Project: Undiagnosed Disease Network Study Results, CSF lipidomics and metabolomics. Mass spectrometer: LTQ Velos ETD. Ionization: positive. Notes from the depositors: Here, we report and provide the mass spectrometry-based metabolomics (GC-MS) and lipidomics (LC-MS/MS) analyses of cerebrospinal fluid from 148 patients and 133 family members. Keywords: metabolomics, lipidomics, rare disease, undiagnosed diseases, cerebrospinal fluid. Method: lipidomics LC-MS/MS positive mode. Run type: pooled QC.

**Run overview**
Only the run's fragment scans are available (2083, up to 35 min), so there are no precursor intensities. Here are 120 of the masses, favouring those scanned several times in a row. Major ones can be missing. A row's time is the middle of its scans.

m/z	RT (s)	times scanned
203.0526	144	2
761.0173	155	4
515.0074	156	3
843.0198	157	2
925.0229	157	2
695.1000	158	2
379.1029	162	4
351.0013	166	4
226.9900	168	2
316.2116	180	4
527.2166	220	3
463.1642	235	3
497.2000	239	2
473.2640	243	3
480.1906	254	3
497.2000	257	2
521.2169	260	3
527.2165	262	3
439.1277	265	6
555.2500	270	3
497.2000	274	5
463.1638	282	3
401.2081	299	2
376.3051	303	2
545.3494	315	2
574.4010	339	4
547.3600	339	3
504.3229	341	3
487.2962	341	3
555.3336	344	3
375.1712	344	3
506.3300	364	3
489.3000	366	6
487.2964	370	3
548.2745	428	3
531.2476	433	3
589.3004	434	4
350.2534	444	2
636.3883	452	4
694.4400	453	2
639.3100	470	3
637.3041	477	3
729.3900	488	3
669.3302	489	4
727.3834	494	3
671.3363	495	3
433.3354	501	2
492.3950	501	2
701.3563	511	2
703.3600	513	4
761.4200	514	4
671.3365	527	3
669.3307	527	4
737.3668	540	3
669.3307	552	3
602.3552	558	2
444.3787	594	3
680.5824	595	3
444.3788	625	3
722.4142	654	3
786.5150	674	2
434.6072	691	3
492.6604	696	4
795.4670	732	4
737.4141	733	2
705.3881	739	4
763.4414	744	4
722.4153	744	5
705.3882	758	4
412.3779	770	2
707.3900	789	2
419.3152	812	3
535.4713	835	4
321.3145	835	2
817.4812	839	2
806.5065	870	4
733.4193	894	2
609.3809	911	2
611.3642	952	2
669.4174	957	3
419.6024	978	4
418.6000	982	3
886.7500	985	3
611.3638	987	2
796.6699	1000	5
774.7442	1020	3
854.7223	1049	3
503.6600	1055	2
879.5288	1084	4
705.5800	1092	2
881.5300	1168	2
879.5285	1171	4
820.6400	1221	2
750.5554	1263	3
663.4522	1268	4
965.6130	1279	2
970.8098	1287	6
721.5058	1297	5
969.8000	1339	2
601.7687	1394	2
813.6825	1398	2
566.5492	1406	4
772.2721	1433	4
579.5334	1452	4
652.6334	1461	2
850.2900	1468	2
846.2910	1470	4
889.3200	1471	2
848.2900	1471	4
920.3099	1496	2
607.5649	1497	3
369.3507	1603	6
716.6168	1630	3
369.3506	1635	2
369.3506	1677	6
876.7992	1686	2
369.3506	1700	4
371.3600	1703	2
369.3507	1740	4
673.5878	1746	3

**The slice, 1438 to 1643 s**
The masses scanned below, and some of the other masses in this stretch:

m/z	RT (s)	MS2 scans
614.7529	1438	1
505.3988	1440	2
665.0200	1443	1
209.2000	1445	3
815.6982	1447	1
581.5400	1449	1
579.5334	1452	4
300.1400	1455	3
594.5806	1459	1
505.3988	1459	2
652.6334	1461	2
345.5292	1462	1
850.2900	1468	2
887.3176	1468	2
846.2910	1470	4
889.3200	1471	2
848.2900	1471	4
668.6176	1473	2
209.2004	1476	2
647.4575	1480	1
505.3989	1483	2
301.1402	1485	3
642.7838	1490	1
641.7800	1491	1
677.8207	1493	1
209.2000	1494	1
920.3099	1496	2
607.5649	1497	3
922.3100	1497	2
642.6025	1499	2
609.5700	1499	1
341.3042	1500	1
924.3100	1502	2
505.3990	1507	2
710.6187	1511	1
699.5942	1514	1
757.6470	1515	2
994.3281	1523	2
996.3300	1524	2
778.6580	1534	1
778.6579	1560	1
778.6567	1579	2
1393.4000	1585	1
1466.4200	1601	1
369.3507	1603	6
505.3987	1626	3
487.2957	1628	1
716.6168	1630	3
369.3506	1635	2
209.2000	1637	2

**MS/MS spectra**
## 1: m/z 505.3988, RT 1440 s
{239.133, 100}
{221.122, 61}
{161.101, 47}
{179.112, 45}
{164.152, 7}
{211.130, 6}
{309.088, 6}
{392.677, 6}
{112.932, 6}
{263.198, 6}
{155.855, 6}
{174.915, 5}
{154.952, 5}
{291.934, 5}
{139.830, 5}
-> Best ion formula, uncertain: C30H53N2O4+. A better scan would help confirm this.
Peak assignments: m/z 263.198 C12H27N2O4+

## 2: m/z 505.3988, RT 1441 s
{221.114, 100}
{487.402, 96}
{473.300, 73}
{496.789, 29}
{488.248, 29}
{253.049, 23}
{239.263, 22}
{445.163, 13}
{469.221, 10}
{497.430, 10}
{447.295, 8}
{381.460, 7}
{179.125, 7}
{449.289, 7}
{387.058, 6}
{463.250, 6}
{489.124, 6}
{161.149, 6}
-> Best ion formula, uncertain: C30H53N2O4+. A better scan would help confirm this. Much of the strong signal is not assigned to this ion.

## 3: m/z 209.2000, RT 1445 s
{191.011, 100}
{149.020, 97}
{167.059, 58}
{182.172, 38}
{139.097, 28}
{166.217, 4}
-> Best ion formula, uncertain: C13H25N2+. A better scan would help confirm this. Much of the strong signal is not assigned to this ion.

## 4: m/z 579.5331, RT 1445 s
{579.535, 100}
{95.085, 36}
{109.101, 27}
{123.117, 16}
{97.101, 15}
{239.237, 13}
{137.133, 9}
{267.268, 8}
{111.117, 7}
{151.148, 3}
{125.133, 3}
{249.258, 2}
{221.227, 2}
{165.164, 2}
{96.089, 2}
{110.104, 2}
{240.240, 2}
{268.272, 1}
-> Best ion formula, uncertain: C37H71O4+.
Peak assignments: m/z 579.535 C37H71O4+ precursor; m/z 267.268 C18H35O+; m/z 249.258 C18H33+; m/z 239.237 C16H31O+; m/z 221.227 C16H29+; m/z 165.164 C12H21+; m/z 151.148 C11H19+; m/z 137.133 C10H17+; m/z 125.133 C9H17+; m/z 123.117 C9H15+; m/z 111.117 C8H15+; m/z 109.101 C8H13+; m/z 97.101 C7H13+; m/z 95.085 C7H11+

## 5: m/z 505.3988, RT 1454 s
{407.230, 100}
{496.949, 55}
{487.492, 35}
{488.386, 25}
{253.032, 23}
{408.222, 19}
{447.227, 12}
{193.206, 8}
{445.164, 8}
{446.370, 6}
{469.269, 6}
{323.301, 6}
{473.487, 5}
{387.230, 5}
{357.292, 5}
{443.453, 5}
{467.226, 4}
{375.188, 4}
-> Best ion formula, uncertain: C30H53N2O4+. A better scan would help confirm this. Much of the strong signal is not assigned to this ion.

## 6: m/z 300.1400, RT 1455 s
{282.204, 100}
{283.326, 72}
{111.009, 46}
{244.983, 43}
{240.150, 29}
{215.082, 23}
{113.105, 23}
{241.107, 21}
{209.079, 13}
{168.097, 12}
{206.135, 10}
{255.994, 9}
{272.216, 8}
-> Neutral losses: C5H8O4 to 168.097. Low-mass fragments fit 111.009 C5H3O3+.

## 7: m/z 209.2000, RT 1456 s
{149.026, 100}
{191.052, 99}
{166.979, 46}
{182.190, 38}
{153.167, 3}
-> Best ion formula, uncertain: C13H25N2+. A better scan would help confirm this. Much of the strong signal is not assigned to this ion.

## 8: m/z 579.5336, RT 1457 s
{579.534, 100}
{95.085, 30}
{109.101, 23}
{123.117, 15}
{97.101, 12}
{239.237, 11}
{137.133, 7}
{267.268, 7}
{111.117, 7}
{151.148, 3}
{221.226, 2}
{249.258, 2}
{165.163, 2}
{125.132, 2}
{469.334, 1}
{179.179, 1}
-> Best ion formula, uncertain: C37H71O4+.
Peak assignments: m/z 579.534 C37H71O4+ precursor; m/z 267.268 C18H35O+; m/z 249.258 C18H33+; m/z 239.237 C16H31O+; m/z 221.226 C16H29+; m/z 165.163 C12H21+; m/z 151.148 C11H19+; m/z 137.133 C10H17+; m/z 125.132 C9H17+; m/z 123.117 C9H15+; m/z 111.117 C8H15+; m/z 109.101 C8H13+; m/z 97.101 C7H13+; m/z 95.085 C7H11+

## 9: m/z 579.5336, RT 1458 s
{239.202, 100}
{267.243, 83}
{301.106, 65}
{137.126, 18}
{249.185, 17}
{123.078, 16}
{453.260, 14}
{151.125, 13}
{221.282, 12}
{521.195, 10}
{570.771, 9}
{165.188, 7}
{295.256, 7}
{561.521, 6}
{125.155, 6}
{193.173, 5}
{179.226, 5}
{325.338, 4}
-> The ion is C37H71O4+. A better scan would help confirm this.

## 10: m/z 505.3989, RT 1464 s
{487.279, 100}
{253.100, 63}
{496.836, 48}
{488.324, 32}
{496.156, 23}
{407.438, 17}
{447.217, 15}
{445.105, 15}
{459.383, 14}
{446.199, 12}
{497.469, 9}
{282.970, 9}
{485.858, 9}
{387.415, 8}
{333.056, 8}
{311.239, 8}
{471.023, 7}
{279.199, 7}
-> Best ion formula, uncertain: C30H53N2O4+. A better scan would help confirm this.

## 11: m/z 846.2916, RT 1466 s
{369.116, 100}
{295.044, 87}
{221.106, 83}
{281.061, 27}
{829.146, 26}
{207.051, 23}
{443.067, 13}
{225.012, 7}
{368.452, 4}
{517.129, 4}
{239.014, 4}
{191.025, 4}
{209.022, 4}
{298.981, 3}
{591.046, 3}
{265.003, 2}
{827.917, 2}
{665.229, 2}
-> Reads as siloxane background ion. A better scan would help confirm this.

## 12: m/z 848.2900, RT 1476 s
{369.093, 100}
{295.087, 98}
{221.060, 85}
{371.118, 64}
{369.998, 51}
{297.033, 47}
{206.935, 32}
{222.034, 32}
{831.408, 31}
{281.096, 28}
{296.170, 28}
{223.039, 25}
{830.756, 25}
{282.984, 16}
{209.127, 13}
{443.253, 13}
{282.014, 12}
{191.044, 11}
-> Reads as siloxane background ion. A better scan would help confirm this.

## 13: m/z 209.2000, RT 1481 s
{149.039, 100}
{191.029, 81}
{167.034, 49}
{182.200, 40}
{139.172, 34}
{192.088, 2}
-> Best ion formula, uncertain: C13H25N2+. A better scan would help confirm this. Much of the strong signal is not assigned to this ion.

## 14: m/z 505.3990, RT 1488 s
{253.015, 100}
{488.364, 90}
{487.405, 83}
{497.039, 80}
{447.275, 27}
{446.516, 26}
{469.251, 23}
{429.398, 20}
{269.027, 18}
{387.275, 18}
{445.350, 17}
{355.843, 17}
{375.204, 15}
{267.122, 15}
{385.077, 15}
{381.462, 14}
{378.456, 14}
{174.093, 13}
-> Best ion formula, uncertain: C30H53N2O4+. A better scan would help confirm this.

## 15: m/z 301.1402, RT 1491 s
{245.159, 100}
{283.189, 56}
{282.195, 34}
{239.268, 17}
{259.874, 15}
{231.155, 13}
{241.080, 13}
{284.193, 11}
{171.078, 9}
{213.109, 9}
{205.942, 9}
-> The ion is C16H22NaO4+. This ion alone may not settle the call.

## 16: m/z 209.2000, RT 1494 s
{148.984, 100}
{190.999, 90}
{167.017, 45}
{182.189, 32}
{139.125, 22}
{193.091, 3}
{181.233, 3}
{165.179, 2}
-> The ion is C13H25N2+. A better scan would help confirm this. Much of the strong signal is not assigned to this ion.

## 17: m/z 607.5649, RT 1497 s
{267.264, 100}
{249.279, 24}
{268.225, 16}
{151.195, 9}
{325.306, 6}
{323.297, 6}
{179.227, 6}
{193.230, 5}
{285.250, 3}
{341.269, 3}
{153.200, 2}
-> Best ion formula, uncertain: C39H75O4+. A better scan would help confirm this. Much of the strong signal is not assigned to this ion.

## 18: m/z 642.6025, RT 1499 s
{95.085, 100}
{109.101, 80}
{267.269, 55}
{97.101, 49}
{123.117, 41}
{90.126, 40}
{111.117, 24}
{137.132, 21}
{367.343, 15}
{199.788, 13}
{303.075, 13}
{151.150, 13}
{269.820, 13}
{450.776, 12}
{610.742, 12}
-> Ion C39H80NO5+, likely [M+NH4]+ of C39H76O5; structure open.
Peak assignments: m/z 267.269 C18H35O+; m/z 137.132 C10H17+; m/z 123.117 C9H15+; m/z 111.117 C8H15+; m/z 109.101 C8H13+; m/z 97.101 C7H13+; m/z 95.085 C7H11+

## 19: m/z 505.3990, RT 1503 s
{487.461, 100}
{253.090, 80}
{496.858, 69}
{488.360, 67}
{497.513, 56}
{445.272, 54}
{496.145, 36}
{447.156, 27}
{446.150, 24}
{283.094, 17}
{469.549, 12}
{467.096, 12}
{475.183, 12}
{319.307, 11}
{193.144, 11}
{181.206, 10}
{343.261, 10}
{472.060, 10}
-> Best ion formula, uncertain: C30H53N2O4+. A better scan would help confirm this.

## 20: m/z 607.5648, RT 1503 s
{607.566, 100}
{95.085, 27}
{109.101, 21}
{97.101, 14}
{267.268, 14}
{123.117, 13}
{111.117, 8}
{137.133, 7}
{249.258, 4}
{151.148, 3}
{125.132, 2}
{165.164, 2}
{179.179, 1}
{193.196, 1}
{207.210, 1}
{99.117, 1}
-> Comes out with scan 18, and together they fit one molecule, C39H76O5, as [M+NH4]+ there and [M+H-H2O]+ here. That would make the ion C39H75O4+.
Peak assignments: m/z 607.566 C39H75O4+ precursor; m/z 267.268 C18H35O+; m/z 249.258 C18H33+; m/z 165.164 C12H21+; m/z 151.148 C11H19+; m/z 137.133 C10H17+; m/z 125.132 C9H17+; m/z 123.117 C9H15+; m/z 111.117 C8H15+; m/z 109.101 C8H13+; m/z 97.101 C7H13+; m/z 95.085 C7H11+

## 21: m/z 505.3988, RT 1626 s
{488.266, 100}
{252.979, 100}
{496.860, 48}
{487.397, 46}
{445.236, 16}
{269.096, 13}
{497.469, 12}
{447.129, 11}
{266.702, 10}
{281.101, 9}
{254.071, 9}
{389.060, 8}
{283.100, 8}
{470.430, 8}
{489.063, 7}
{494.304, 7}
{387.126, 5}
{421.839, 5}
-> Best ion formula, uncertain: C30H53N2O4+. A better scan would help confirm this. Much of the strong signal is not assigned to this ion.

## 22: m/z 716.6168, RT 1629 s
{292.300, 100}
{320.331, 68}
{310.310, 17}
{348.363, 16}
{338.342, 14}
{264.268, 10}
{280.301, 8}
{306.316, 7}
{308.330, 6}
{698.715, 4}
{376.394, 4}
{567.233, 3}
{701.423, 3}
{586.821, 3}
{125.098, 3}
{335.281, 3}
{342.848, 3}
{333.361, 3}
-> Candidate ion formulas, none certain: C45H82NO5+, score 0.40.

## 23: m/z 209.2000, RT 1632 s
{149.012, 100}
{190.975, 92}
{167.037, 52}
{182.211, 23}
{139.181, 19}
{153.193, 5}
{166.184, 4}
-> The ion is C13H25N2+. A better scan would help confirm this. Much of the strong signal is not assigned to this ion.

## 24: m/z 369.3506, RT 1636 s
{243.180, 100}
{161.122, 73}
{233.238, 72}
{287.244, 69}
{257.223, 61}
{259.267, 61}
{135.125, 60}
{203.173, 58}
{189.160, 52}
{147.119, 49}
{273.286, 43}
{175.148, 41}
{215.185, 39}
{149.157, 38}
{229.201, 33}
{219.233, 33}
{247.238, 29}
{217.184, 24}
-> The ion is C27H45+. A better scan would help confirm this. Much of the strong signal is not assigned to this ion.

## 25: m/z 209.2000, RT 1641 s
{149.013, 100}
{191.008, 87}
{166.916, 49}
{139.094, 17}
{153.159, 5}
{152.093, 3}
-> Best ion formula, uncertain: C13H25N2+. A better scan would help confirm this. Much of the strong signal is not assigned to this ion.

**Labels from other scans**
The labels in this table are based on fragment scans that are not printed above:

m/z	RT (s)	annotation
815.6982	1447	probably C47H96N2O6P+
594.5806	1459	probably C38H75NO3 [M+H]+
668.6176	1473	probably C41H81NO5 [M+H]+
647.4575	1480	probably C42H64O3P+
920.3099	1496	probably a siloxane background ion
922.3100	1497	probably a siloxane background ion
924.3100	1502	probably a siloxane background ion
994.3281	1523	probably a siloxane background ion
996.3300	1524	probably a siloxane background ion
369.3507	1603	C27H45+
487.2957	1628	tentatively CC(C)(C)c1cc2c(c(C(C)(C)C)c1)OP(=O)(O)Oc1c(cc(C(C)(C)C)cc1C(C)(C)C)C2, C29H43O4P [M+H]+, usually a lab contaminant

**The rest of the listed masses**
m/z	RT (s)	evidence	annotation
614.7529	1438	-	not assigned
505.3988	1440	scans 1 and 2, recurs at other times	tentatively C30H53N2O4+ (perhaps background, or a peak's tail)
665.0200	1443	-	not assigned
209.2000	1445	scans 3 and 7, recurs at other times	tentatively C13H25N2+ (the spectrum may be mixed) (perhaps background, or a peak's tail)
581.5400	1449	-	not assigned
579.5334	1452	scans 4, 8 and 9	tentatively C37H71O4+
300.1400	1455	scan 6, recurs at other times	not assigned (perhaps background, or a peak's tail)
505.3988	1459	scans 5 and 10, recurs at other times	tentatively C30H53N2O4+ (the spectrum may be mixed) (perhaps background, or a peak's tail)
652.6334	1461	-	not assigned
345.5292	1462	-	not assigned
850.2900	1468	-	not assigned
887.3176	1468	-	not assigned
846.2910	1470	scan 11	probably a siloxane background ion
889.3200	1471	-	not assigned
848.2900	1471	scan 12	probably a siloxane background ion
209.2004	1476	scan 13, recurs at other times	tentatively C13H25N2+ (the spectrum may be mixed) (perhaps background, or a peak's tail)
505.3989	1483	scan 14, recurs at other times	tentatively C30H53N2O4+ (perhaps background, or a peak's tail)
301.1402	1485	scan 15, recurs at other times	probably C16H22NaO4+ (perhaps background, or a peak's tail)
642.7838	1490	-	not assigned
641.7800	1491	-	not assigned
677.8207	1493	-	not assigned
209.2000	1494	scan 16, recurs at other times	probably C13H25N2+ (the spectrum may be mixed) (perhaps background, or a peak's tail)
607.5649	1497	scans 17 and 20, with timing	probably [M+H-H2O]+ of the molecule that gives 642.6025 (C39H76O5)
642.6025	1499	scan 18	probably C39H76O5 [M+NH4]+
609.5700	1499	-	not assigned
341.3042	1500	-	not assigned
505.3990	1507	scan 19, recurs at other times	tentatively C30H53N2O4+ (perhaps background, or a peak's tail)
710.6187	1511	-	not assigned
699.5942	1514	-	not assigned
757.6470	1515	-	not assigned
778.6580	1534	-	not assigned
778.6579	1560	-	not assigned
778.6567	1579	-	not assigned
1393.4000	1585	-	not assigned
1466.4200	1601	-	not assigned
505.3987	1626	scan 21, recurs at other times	tentatively C30H53N2O4+ (the spectrum may be mixed) (perhaps background, or a peak's tail)
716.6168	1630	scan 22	not assigned
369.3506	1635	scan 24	probably C27H45+ (the spectrum may be mixed)
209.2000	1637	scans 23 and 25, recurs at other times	probably C13H25N2+ (the spectrum may be mixed) (perhaps background, or a peak's tail)

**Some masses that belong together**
- At 1499 s, 2 masses probably come from one molecule, C39H76O5: 642.6025 [M+NH4]+ and 607.5649 [M+H-H2O]+.